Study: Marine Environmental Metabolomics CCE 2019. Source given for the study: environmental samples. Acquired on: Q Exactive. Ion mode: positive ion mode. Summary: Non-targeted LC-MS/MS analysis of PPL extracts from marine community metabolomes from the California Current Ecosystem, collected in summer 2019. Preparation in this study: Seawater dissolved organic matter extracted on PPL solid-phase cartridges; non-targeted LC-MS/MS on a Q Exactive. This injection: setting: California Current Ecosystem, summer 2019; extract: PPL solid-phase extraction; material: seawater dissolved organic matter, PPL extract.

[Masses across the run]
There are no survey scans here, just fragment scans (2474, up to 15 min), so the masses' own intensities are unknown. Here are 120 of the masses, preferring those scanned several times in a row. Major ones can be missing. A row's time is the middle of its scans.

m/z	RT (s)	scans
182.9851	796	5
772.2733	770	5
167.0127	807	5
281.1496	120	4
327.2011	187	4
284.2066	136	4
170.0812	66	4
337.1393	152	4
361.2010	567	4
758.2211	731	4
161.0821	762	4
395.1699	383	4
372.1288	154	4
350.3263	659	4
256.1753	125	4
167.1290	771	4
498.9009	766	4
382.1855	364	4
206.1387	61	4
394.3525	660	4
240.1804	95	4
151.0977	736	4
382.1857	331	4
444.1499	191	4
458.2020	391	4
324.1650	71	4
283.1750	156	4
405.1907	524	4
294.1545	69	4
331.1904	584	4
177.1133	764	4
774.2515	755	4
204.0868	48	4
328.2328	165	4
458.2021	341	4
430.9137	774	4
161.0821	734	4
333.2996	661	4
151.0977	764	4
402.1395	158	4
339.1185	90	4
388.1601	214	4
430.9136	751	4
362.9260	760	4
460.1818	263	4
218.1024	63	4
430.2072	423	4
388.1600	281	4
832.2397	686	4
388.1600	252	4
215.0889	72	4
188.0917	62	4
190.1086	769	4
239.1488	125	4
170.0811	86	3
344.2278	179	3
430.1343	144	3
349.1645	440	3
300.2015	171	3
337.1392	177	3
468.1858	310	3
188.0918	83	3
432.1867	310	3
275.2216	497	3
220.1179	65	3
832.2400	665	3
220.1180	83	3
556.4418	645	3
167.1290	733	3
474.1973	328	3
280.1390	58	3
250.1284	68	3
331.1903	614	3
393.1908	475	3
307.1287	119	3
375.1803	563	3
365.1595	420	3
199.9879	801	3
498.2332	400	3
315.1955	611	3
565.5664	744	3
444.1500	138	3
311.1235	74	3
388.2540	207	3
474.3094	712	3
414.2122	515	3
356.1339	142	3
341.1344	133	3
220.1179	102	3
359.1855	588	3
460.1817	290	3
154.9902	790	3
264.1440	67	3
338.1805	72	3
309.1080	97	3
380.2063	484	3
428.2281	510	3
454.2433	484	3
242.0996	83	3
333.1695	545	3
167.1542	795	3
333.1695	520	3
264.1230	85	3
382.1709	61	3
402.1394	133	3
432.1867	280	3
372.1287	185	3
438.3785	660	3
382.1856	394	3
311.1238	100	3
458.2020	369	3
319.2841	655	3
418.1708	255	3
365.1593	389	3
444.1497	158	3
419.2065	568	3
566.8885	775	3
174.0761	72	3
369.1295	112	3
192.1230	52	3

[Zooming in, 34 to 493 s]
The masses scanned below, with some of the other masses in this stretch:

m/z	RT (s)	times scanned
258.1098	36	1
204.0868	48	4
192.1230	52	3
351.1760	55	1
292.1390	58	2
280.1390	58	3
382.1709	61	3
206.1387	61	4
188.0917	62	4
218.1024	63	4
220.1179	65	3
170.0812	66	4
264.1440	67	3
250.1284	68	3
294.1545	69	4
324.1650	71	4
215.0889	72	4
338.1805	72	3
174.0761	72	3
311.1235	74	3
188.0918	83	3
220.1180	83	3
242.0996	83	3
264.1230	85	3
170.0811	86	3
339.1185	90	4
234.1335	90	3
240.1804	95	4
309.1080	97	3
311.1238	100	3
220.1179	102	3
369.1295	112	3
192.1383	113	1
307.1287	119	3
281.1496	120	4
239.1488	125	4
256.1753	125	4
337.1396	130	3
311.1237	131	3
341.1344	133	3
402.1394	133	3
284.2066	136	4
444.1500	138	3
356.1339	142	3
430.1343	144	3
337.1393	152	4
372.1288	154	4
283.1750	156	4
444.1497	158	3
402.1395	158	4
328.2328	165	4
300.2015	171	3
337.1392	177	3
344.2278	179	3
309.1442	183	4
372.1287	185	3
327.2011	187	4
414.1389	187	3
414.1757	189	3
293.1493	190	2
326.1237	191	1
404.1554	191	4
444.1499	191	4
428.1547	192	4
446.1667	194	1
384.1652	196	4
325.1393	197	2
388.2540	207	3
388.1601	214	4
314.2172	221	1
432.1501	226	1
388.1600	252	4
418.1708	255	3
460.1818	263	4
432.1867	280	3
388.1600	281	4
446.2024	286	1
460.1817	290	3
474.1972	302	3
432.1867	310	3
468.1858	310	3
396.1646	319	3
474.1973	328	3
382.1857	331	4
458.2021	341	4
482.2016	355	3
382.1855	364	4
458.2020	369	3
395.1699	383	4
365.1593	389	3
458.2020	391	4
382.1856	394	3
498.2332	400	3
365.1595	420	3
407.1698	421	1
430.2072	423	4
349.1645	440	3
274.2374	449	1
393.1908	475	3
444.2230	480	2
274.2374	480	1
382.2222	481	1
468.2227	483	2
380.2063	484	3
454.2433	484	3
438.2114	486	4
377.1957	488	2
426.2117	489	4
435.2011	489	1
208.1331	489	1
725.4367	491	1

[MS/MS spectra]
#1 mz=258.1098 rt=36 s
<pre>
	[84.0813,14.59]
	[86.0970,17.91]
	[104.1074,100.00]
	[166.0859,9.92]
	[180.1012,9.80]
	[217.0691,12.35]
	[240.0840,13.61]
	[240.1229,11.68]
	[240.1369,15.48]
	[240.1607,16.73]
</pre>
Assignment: Ion formula C8H21NO6P+; adduct and structure open. (p = 1.00).
Annotated peaks:
- m/z 104.1074 C5H14NO+
- m/z 86.0970 C5H12N+
- m/z 84.0813 C5H10N+

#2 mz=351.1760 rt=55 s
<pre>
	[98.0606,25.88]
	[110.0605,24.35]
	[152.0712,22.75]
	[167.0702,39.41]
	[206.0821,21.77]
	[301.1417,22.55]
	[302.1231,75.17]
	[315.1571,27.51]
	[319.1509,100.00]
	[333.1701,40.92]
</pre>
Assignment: Likely formula C14H26N2O8 ([M+H]+, ion C14H27N2O8+). (p = 0.95).
Annotated peaks:
- m/z 319.1509 C13H23N2O7+ (CH4O lost)
- m/z 315.1571 C14H23N2O6+ (2 H2O lost)
- m/z 206.0821 C11H12NO3+
- m/z 167.0702 C9H11O3+
- m/z 152.0712 C8H10NO2+
- m/z 110.0605 C6H8NO+
- m/z 98.0606 C5H8NO+

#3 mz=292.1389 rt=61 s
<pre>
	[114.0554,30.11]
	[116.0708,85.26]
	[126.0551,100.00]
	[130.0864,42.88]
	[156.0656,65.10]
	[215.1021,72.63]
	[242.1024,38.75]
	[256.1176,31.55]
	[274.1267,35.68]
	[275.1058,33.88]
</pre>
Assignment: Likely formula C12H21NO7 ([M+H]+, ion C12H22NO7+). (p = 0.83).
Annotated peaks:
- m/z 242.1024 C11H16NO5+
- m/z 156.0656 C7H10NO3+
- m/z 130.0864 C6H12NO2+
- m/z 126.0551 C6H8NO2+
- m/z 116.0708 C5H10NO2+
- m/z 114.0554 C5H8NO2+

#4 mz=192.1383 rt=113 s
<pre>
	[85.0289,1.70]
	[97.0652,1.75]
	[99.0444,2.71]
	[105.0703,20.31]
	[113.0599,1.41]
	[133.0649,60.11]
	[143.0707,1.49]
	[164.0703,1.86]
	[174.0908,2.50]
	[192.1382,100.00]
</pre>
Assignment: Ion formula C12H18NO+; adduct and structure open. (p = 1.00).
Structure candidates for C12H18NO [M]+, most likely first:
- trimethyl-[2-(4-methylphenyl)-2-oxoethyl]azanium, Cc1ccc(C(=O)C[N+](C)(C)C)cc1, p=25%
- none of these, p=75%
Annotated peaks:
- m/z 192.1382 C12H18NO+ (precursor)
- m/z 133.0649 C9H9O+ (C3H9N lost)
- m/z 105.0703 C8H9+ (C4H9NO lost)

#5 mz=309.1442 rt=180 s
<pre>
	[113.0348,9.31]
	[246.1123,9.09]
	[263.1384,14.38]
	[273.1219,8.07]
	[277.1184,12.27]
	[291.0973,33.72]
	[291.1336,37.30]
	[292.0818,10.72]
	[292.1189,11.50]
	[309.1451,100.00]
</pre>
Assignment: Ion formula C15H21N2O5+; adduct and structure open.

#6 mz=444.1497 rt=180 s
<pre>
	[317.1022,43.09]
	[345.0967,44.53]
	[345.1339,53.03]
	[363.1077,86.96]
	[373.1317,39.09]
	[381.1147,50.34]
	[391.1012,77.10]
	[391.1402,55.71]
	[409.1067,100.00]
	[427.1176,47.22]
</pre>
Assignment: Likely formula C19H22O11 ([M+NH4]+, ion C19H26NO11+).

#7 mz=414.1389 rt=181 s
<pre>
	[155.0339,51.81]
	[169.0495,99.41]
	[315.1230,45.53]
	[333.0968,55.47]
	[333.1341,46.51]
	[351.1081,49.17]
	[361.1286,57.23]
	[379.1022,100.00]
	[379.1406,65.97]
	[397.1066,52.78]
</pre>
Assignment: Likely formula C18H20O10 ([M+NH4]+, ion C18H24NO10+). (p = 0.90).
Annotated peaks:
- m/z 379.1022 C18H19O9+ (H2O + NH3 lost)
- m/z 351.1081 C17H19O8+ (CH5NO2 lost)
- m/z 333.0968 C17H17O7+
- m/z 169.0495 C8H9O4+
- m/z 155.0339 C7H7O4+

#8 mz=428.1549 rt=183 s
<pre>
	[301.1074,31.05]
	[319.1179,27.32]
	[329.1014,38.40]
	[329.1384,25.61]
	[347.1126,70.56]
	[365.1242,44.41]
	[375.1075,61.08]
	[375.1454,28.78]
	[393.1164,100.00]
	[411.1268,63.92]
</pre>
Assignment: Likely formula C19H22O10 ([M+NH4]+, ion C19H26NO10+). (p = 0.89).
Annotated peaks:
- m/z 375.1075 C19H19O8+ (2 H2O + NH3 lost)
- m/z 365.1242 C18H21O8+ (CH5NO2 lost)
- m/z 347.1126 C18H19O7+
- m/z 319.1179 C17H19O6+
- m/z 301.1074 C17H17O5+

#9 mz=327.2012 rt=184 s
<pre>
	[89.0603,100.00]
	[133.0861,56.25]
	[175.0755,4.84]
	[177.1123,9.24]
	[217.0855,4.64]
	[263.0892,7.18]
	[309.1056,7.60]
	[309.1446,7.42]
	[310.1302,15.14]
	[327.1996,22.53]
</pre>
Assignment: [M+H]+ of C14H30O8; a weak lead is heptaethylene glycol, OCCOCCOCCOCCOCCOCCOCCO or something close to it. (p = 0.70).
Structure candidates for C14H30O8 [M+H]+, most likely first:
- heptaethylene glycol, OCCOCCOCCOCCOCCOCCOCCO, p=14%
- none of these, p=86%
Annotated peaks:
- m/z 327.1996 C14H31O8+ (precursor)
- m/z 177.1123 C8H17O4+
- m/z 175.0755 C11H11O2+
- m/z 133.0861 C6H13O3+
- m/z 89.0603 C4H9O2+

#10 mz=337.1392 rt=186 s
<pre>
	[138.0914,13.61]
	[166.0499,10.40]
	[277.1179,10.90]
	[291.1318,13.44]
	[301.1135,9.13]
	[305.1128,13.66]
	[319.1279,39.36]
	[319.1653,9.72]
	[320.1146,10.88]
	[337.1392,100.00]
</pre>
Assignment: Ion formula probably C16H21N2O6+.

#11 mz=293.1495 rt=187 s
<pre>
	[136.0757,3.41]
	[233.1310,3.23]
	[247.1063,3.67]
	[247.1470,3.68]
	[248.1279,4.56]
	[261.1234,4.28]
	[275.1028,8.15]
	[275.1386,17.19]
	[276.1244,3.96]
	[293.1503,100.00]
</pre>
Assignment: Likely formula C15H20N2O4 ([M+H]+, ion C15H21N2O4+).

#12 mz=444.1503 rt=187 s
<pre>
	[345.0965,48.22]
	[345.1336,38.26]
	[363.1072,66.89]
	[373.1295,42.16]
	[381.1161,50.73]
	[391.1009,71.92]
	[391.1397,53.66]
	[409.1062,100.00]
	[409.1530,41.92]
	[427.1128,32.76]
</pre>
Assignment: Likely formula C19H22O11 ([M+NH4]+, ion C19H26NO11+).

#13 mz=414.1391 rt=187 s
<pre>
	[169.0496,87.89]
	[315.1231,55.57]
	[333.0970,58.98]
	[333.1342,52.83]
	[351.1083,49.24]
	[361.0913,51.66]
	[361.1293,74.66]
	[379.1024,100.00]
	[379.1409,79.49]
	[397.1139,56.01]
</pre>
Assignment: Likely formula C18H20O10 ([M+NH4]+, ion C18H24NO10+). (p = 0.89).
Annotated peaks:
- m/z 397.1139 C18H21O10+ (NH3 lost)
- m/z 379.1024 C18H19O9+ (H2O + NH3 lost)
- m/z 351.1083 C17H19O8+ (CH5NO2 lost)
- m/z 333.0970 C17H17O7+
- m/z 169.0496 C8H9O4+

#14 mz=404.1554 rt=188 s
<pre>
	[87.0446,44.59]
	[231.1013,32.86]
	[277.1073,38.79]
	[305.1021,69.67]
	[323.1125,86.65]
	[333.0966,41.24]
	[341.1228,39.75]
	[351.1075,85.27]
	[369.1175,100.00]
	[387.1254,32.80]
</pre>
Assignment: Likely formula C17H22O10 ([M+NH4]+, ion C17H26NO10+). (p = 0.95).
Annotated peaks:
- m/z 351.1075 C17H19O8+ (2 H2O + NH3 lost)
- m/z 323.1125 C16H19O7+
- m/z 305.1021 C16H17O6+
- m/z 277.1073 C15H17O5+
- m/z 231.1013 C14H15O3+
- m/z 87.0446 C4H7O2+

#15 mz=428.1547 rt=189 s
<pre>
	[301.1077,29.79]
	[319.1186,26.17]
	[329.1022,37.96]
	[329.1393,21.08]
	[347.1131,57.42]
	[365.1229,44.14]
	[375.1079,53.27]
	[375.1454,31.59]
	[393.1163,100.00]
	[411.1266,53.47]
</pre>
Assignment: Likely formula C19H22O10 ([M+NH4]+, ion C19H26NO10+). (p = 0.90).
Annotated peaks:
- m/z 375.1079 C19H19O8+ (2 H2O + NH3 lost)
- m/z 365.1229 C18H21O8+ (CH5NO2 lost)
- m/z 347.1131 C18H19O7+
- m/z 329.1022 C18H17O6+
- m/z 319.1186 C17H19O6+
- m/z 301.1077 C17H17O5+

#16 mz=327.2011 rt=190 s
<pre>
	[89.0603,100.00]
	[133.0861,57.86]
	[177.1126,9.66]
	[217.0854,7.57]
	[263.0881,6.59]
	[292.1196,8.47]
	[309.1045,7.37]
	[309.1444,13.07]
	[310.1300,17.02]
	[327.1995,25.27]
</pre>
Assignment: [M+H]+ of C14H30O8; a weak lead is heptaethylene glycol, OCCOCCOCCOCCOCCOCCOCCO or something close to it. (p = 0.69).
Structure candidates for C14H30O8 [M+H]+, most likely first:
- heptaethylene glycol, OCCOCCOCCOCCOCCOCCOCCO, p=14%
- none of these, p=86%
Annotated peaks:
- m/z 327.1995 C14H31O8+ (precursor)
- m/z 177.1126 C8H17O4+
- m/z 133.0861 C6H13O3+
- m/z 89.0603 C4H9O2+

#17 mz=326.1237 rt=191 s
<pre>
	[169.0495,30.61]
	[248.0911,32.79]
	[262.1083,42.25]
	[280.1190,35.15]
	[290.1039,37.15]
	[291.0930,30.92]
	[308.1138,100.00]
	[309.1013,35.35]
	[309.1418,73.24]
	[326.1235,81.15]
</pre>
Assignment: Ion formula C15H20NO7+; adduct and structure open. (p = 0.97).
Annotated peaks:
- m/z 326.1235 C15H20NO7+ (precursor)
- m/z 308.1138 C15H18NO6+ (H2O lost)
- m/z 290.1039 C15H16NO5+ (2 H2O lost)
- m/z 280.1190 C14H18NO5+ (CH2O2 lost)
- m/z 262.1083 C14H16NO4+ (CH2O2 + H2O lost)
- m/z 169.0495 C8H9O4+

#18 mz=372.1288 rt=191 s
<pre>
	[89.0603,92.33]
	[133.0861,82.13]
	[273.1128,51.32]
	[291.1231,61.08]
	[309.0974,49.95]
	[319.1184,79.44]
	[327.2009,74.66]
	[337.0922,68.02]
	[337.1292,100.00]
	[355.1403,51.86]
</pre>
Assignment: Likely formula C16H18O9 ([M+NH4]+, ion C16H22NO9+). (p = 0.99).
Annotated peaks:
- m/z 337.0922 C16H17O8+ (H2O + NH3 lost)
- m/z 309.0974 C15H17O7+ (CH5NO2 lost)
- m/z 133.0861 C6H13O3+
- m/z 89.0603 C4H9O2+

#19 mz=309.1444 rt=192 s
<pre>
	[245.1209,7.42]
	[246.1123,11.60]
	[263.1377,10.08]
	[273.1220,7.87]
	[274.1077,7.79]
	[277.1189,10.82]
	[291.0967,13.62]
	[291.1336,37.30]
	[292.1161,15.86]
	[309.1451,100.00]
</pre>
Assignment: Ion formula C15H21N2O5+; adduct and structure open. (p = 0.99).
Annotated peaks:
- m/z 309.1451 C15H21N2O5+ (precursor)
- m/z 277.1189 C14H17N2O4+ (CH4O lost)
- m/z 274.1077 C15H16NO4+ (H2O + NH3 lost)
- m/z 246.1123 C14H16NO3+ (CH5NO2 lost)

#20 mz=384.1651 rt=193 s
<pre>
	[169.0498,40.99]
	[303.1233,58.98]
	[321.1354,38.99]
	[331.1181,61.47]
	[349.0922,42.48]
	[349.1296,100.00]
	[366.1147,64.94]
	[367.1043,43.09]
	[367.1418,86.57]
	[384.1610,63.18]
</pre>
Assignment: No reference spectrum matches. No formula scored well. Mass differences fit H2O + NH3 to 349.1296.

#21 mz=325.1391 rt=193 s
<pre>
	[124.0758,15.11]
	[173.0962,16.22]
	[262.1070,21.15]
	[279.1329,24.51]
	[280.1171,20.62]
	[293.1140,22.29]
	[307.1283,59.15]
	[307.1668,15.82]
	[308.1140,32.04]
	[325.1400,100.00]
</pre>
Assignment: Ion formula probably C15H21N2O6+. (p = 0.81).
Annotated peaks:
- m/z 325.1400 C15H21N2O6+ (precursor)
- m/z 308.1140 C15H18NO6+ (NH3 lost)
- m/z 293.1140 C14H17N2O5+ (CH4O lost)
- m/z 173.0962 C12H13O+
- m/z 124.0758 C7H10NO+

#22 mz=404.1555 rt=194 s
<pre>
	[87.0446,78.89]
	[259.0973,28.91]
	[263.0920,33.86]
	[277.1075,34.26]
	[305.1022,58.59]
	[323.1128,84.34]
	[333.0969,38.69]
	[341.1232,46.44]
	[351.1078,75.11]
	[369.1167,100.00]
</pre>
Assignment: Likely formula C17H22O10 ([M+NH4]+, ion C17H26NO10+). (p = 0.96).
Annotated peaks:
- m/z 351.1078 C17H19O8+ (2 H2O + NH3 lost)
- m/z 341.1232 C16H21O8+ (CH5NO2 lost)
- m/z 333.0969 C17H17O7+
- m/z 323.1128 C16H19O7+
- m/z 305.1022 C16H17O6+
- m/z 277.1075 C15H17O5+
- m/z 263.0920 C14H15O5+
- m/z 259.0973 C15H15O4+
- m/z 87.0446 C4H7O2+

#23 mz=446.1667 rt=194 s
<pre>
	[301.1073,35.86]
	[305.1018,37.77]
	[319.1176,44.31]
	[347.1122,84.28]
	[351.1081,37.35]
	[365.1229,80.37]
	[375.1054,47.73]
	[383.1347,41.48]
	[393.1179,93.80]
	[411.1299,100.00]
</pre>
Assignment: Likely formula C19H24O11 ([M+NH4]+, ion C19H28NO11+). A better scan would help confirm this. (p = 0.77).
Annotated peaks:
- m/z 411.1299 C19H23O10+ (H2O + NH3 lost)
- m/z 393.1179 C19H21O9+ (2 H2O + NH3 lost)
- m/z 383.1347 C18H23O9+ (CH5NO2 lost)
- m/z 365.1229 C18H21O8+
- m/z 351.1081 C17H19O8+
- m/z 319.1176 C17H19O6+
- m/z 305.1018 C16H17O6+
- m/z 301.1073 C17H17O5+

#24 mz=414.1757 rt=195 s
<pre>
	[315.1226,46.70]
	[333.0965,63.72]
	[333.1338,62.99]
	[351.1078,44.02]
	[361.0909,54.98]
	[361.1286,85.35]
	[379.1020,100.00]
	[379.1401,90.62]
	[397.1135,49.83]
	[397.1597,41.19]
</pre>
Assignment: Likely formula C19H24O9 ([M+NH4]+, ion C19H28NO9+). (p = 0.96).
Annotated peaks:
- m/z 379.1401 C19H23O8+ (H2O + NH3 lost)
- m/z 361.1286 C19H21O7+ (2 H2O + NH3 lost)
- m/z 351.1078 C17H19O8+
- m/z 333.1338 C18H21O6+
- m/z 315.1226 C18H19O5+

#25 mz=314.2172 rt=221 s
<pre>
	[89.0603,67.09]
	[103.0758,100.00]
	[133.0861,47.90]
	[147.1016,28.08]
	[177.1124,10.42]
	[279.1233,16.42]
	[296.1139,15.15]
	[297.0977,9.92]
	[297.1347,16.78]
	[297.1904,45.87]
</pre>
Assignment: Likely formula C13H28O7 ([M+NH4]+, ion C13H32NO7+). (p = 1.00).
Structure candidates for C13H28O7 [M+NH4]+, most likely first:
- hexaethylene glycol monomethyl ether, COCCOCCOCCOCCOCCOCCO, p=46%
- none of these, p=54%
Annotated peaks:
- m/z 147.1016 C7H15O3+
- m/z 133.0861 C6H13O3+
- m/z 103.0758 C5H11O2+
- m/z 89.0603 C4H9O2+

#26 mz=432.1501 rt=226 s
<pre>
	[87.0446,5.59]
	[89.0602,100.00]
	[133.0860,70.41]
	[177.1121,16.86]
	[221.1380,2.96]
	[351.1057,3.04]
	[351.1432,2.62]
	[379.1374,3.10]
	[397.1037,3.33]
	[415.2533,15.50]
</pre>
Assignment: Ion formula probably C18H26NO11+. (p = 0.55).
Annotated peaks:
- m/z 177.1121 C8H17O4+
- m/z 133.0860 C6H13O3+
- m/z 89.0602 C4H9O2+
- m/z 87.0446 C4H7O2+

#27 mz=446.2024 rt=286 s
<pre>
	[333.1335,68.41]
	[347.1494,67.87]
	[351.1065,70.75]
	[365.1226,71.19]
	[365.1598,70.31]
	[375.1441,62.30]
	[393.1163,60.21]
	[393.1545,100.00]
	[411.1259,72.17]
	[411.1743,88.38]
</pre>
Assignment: Likely formula C20H28O10 ([M+NH4]+, ion C20H32NO10+). (p = 0.80).
Annotated peaks:
- m/z 393.1545 C20H25O8+ (2 H2O + NH3 lost)
- m/z 375.1441 C20H23O7+
- m/z 365.1598 C19H25O7+
- m/z 347.1494 C19H23O6+
- m/z 333.1335 C18H21O6+

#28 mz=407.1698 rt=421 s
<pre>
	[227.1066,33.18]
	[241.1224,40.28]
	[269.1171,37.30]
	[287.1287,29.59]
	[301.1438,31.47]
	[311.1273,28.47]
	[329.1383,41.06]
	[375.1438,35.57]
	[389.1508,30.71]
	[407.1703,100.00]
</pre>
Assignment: Likely formula C21H26O8 ([M+H]+, ion C21H27O8+). (p = 0.94).
Structure candidates for C21H26O8 [M+H]+, most likely first:
- Ailantinol A, COC(=O)C(C)C1CC(=O)OC2CC3C(C)=CC(=O)C(O)C3(C)C3C(=O)OCC213, p=10%
- COC(=O)CC1C(C)C(=O)OC2CC3C(C)=CC(=O)C(O)C3(C)C3C(=O)OCC213, p=6%
- none of these, p=84%
Annotated peaks:
- m/z 407.1703 C21H27O8+ (precursor)
- m/z 375.1438 C20H23O7+ (CH4O lost)
- m/z 329.1383 C19H21O5+ (C2H6O3 lost)
- m/z 301.1438 C18H21O4+
- m/z 287.1287 C17H19O4+
- m/z 269.1171 C17H17O3+
- m/z 241.1224 C16H17O2+
- m/z 227.1066 C15H15O2+

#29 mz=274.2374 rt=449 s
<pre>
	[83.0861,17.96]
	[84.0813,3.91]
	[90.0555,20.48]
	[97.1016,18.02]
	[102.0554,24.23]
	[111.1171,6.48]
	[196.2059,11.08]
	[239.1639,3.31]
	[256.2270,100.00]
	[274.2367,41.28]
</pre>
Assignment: Likely formula C15H31NO3 ([M+H]+, ion C15H32NO3+). (p = 0.99). Likely class: Carboxylic acids and derivatives.
Annotated peaks:
- m/z 274.2367 C15H32NO3+ (precursor)
- m/z 256.2270 C15H30NO2+ (H2O lost)
- m/z 196.2059 C13H26N+ (C2H6O3 lost)
- m/z 111.1171 C8H15+
- m/z 102.0554 C4H8NO2+
- m/z 97.1016 C7H13+
- m/z 90.0555 C3H8NO2+
- m/z 83.0861 C6H11+

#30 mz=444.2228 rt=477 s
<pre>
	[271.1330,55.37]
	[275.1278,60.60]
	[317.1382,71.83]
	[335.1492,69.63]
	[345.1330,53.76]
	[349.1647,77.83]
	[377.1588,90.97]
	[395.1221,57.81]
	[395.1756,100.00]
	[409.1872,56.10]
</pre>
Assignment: Likely formula C21H30O9 ([M+NH4]+, ion C21H34NO9+).

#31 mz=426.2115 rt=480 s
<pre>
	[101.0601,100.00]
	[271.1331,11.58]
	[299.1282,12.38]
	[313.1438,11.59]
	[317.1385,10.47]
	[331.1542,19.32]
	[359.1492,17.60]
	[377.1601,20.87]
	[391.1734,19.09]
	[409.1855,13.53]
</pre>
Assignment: Likely formula C21H28O8 ([M+NH4]+, ion C21H32NO8+). (p = 0.90).
Annotated peaks:
- m/z 409.1855 C21H29O8+ (NH3 lost)
- m/z 377.1601 C20H25O7+
- m/z 359.1492 C20H23O6+
- m/z 331.1542 C19H23O5+
- m/z 317.1385 C18H21O5+
- m/z 313.1438 C19H21O4+
- m/z 299.1282 C18H19O4+
- m/z 101.0601 C5H9O2+

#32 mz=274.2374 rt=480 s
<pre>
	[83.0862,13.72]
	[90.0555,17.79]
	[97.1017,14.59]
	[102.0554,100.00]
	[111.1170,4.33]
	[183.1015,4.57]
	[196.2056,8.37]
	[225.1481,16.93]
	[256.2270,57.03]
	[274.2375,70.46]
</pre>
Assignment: Likely formula C15H31NO3 ([M+H]+, ion C15H32NO3+). (p = 0.96).
Annotated peaks:
- m/z 274.2375 C15H32NO3+ (precursor)
- m/z 256.2270 C15H30NO2+ (H2O lost)
- m/z 196.2056 C13H26N+ (C2H6O3 lost)
- m/z 111.1170 C8H15+
- m/z 102.0554 C4H8NO2+
- m/z 97.1017 C7H13+
- m/z 90.0555 C3H8NO2+
- m/z 83.0862 C6H11+

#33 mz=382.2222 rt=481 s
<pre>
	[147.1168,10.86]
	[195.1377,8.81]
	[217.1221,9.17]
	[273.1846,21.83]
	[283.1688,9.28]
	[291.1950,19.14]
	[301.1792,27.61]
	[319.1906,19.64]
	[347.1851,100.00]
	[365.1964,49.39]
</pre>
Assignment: Likely formula C20H28O6 ([M+NH4]+, ion C20H32NO6+).

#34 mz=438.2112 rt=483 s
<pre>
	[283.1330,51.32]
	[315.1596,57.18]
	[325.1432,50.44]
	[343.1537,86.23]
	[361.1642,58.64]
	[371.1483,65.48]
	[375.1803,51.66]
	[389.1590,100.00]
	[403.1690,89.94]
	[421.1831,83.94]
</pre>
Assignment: Likely formula C22H28O8 ([M+NH4]+, ion C22H32NO8+).

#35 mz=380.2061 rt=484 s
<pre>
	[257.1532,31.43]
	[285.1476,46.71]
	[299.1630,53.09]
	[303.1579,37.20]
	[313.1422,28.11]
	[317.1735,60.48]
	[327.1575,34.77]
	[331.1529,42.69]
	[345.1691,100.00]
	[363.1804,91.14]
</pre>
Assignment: Ion formula C20H30NO6+; adduct and structure open. This ion alone may not settle the call.

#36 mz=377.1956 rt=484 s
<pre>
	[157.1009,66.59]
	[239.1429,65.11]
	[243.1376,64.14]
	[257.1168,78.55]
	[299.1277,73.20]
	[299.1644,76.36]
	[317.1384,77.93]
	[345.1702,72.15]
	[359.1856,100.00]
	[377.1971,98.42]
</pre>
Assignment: Likely formula C21H28O6 ([M+H]+, ion C21H29O6+). (p = 0.87).
Annotated peaks:
- m/z 377.1971 C21H29O6+ (precursor)
- m/z 359.1856 C21H27O5+ (H2O lost)
- m/z 345.1702 C20H25O5+ (CH4O lost)
- m/z 317.1384 C18H21O5+ (C3H8O lost)
- m/z 299.1644 C19H23O3+ (C2H6O3 lost)
- m/z 299.1277 C18H19O4+
- m/z 239.1429 C17H19O+
- m/z 157.1009 C12H13+

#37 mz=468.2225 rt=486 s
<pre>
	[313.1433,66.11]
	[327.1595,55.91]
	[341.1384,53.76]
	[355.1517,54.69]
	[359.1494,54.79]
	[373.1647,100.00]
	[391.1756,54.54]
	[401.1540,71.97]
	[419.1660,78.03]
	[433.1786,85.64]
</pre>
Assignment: Likely formula C23H30O9 ([M+NH4]+, ion C23H34NO9+). A better scan would help confirm this. (p = 0.92).
Annotated peaks:
- m/z 391.1756 C21H27O7+ (C2H7NO2 lost)
- m/z 373.1647 C21H25O6+
- m/z 359.1494 C20H23O6+
- m/z 341.1384 C20H21O5+
- m/z 327.1595 C20H23O4+

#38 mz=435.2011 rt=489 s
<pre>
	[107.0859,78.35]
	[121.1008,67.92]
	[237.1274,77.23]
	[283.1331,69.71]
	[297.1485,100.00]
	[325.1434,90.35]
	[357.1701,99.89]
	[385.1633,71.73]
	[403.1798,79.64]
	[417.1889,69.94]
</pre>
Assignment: Likely formula C23H30O8 ([M+H]+, ion C23H31O8+). (p = 0.81).
Annotated peaks:
- m/z 357.1701 C21H25O5+ (C2H6O3 lost)
- m/z 325.1434 C20H21O4+
- m/z 297.1485 C19H21O3+
- m/z 283.1331 C18H19O3+
- m/z 237.1274 C17H17O+
- m/z 121.1008 C9H13+
- m/z 107.0859 C8H11+

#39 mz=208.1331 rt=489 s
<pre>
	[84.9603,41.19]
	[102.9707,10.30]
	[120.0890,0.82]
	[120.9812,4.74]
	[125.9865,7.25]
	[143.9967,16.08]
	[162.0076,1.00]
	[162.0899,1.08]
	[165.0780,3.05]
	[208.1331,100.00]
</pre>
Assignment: Ion formula probably C12H18NO2+.

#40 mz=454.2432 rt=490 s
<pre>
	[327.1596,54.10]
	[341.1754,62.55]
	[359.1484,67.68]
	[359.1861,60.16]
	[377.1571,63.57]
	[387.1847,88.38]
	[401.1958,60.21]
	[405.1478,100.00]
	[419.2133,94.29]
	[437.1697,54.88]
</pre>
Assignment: Ion formula C23H36NO8+; adduct and structure open. A better scan would help confirm this.

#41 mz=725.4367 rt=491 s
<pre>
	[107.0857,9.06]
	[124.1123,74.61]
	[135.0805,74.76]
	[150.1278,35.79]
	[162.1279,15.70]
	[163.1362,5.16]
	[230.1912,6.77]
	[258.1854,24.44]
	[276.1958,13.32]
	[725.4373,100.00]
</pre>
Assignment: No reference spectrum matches. Ranked ion formulas (unconfirmed): C41H61N2O9+, score 0.21. By mass alone: 162.1279 C11H16N+, 150.1278 C10H16N+, 135.0805 C9H11O+, 124.1123 C8H14N+, 107.0857 C8H11+.

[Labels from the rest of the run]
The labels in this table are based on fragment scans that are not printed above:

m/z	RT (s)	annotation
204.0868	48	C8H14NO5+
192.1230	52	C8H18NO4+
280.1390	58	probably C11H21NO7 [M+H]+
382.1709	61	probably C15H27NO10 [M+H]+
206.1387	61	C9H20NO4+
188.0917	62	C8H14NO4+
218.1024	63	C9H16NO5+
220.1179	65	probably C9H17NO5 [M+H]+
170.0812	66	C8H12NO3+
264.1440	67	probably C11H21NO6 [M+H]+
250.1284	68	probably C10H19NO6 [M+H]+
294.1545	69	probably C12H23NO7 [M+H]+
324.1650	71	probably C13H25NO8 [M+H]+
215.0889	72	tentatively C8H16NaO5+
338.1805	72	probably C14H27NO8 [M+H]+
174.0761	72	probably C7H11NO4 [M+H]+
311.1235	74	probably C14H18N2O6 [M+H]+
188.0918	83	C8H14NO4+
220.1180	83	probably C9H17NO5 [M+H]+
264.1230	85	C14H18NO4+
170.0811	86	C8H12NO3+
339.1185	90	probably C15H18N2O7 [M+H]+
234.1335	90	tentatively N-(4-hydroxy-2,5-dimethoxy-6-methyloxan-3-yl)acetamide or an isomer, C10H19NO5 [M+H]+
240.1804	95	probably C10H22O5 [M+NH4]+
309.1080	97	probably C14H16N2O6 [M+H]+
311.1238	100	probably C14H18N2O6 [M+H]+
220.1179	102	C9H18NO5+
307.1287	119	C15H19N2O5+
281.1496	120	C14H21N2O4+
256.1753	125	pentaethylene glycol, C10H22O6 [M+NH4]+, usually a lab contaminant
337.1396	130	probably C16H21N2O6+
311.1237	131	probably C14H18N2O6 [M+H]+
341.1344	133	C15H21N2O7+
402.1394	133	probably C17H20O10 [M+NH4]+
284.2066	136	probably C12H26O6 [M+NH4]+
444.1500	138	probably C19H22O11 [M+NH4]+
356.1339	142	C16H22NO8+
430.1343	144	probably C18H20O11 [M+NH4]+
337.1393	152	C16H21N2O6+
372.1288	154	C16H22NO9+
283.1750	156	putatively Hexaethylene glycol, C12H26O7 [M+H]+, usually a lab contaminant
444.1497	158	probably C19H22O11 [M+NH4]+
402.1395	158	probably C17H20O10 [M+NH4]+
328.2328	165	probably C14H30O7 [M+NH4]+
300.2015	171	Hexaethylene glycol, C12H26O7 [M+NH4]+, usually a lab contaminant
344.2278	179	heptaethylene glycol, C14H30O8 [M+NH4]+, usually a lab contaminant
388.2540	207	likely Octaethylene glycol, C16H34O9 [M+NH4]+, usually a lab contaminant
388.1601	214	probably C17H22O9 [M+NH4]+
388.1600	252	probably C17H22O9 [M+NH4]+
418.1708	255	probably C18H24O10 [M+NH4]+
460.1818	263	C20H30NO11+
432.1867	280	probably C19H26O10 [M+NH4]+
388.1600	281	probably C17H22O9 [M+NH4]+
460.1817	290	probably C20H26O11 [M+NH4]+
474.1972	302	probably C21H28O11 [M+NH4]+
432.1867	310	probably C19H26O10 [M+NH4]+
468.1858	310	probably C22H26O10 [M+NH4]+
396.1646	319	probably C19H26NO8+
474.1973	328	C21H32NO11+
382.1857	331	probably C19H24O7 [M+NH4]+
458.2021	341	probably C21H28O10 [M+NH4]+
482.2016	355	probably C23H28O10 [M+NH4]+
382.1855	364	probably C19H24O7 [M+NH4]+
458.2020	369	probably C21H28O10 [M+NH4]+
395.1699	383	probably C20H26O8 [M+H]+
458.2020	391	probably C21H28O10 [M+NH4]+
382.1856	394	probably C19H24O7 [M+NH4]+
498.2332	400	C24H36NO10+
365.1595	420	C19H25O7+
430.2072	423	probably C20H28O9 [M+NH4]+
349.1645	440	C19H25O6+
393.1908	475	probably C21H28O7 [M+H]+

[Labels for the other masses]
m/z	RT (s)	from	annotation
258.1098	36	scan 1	C8H21NO6P+
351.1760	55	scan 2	probably C14H26N2O8 [M+H]+
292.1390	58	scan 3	probably C12H21NO7 [M+H]+
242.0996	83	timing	probably [M+Na]+ of the molecule that gives 220.1180 (C9H17NO5)
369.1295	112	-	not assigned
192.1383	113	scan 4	C12H18NO+
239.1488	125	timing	probably [M+H]+ of the molecule that gives 256.1753 (pentaethylene glycol), usually a lab contaminant
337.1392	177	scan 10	tentatively C16H21N2O6+
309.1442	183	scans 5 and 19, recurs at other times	probably C15H21N2O5+ (perhaps background, or a peak's tail)
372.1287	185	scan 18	probably C16H18O9 [M+NH4]+
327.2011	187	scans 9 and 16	tentatively heptaethylene glycol or an isomer, C14H30O8 [M+H]+, usually a lab contaminant
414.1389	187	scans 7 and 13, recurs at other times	probably C18H20O10 [M+NH4]+ (perhaps background, or a peak's tail)
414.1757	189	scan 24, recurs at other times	probably C19H24O9 [M+NH4]+ (perhaps background, or a peak's tail)
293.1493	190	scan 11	probably C15H20N2O4 [M+H]+
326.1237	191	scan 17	C15H20NO7+
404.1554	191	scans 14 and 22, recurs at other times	probably C17H22O10 [M+NH4]+ (perhaps background, or a peak's tail)
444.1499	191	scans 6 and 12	probably C19H22O11 [M+NH4]+
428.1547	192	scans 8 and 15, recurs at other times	probably C19H22O10 [M+NH4]+ (perhaps background, or a peak's tail)
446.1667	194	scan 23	probably C19H24O11 [M+NH4]+
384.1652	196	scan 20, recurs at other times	not assigned (perhaps background, or a peak's tail)
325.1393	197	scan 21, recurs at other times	tentatively C15H21N2O6+ (perhaps background, or a peak's tail)
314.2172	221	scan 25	probably C13H28O7 [M+NH4]+
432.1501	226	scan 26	tentatively C18H26NO11+
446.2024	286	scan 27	probably C20H28O10 [M+NH4]+
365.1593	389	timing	probably [M+H]+ of the molecule that gives 382.1856 (C19H24O7)
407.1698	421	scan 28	probably C21H26O8 [M+H]+
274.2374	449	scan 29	probably C15H31NO3 [M+H]+
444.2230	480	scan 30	probably C21H30O9 [M+NH4]+
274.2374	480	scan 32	probably C15H31NO3 [M+H]+
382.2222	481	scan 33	probably C20H28O6 [M+NH4]+
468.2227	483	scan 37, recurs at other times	probably C23H30O9 [M+NH4]+ (perhaps background, or a peak's tail)
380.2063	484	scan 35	probably C20H30NO6+
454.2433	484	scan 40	probably C23H36NO8+
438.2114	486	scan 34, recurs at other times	probably C22H28O8 [M+NH4]+ (perhaps background, or a peak's tail)
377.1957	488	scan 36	probably C21H28O6 [M+H]+
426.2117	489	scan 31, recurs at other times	probably C21H28O8 [M+NH4]+ (perhaps background, or a peak's tail)
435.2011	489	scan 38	probably C23H30O8 [M+H]+
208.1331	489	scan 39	tentatively C12H18NO2+
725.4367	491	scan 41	not assigned

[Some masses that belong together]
- At 83 s, 2 masses probably come from one molecule, C9H17NO5: 220.1180 [M+H]+ and 242.0996 [M+Na]+.
- At 125 s, 2 masses probably come from one molecule, pentaethylene glycol (C10H22O6), usually a lab contaminant: 256.1753 [M+NH4]+ and 239.1488 [M+H]+.
- At 394 s, 2 masses probably come from one molecule, C19H24O7: 382.1856 [M+NH4]+ and 365.1593 [M+H]+.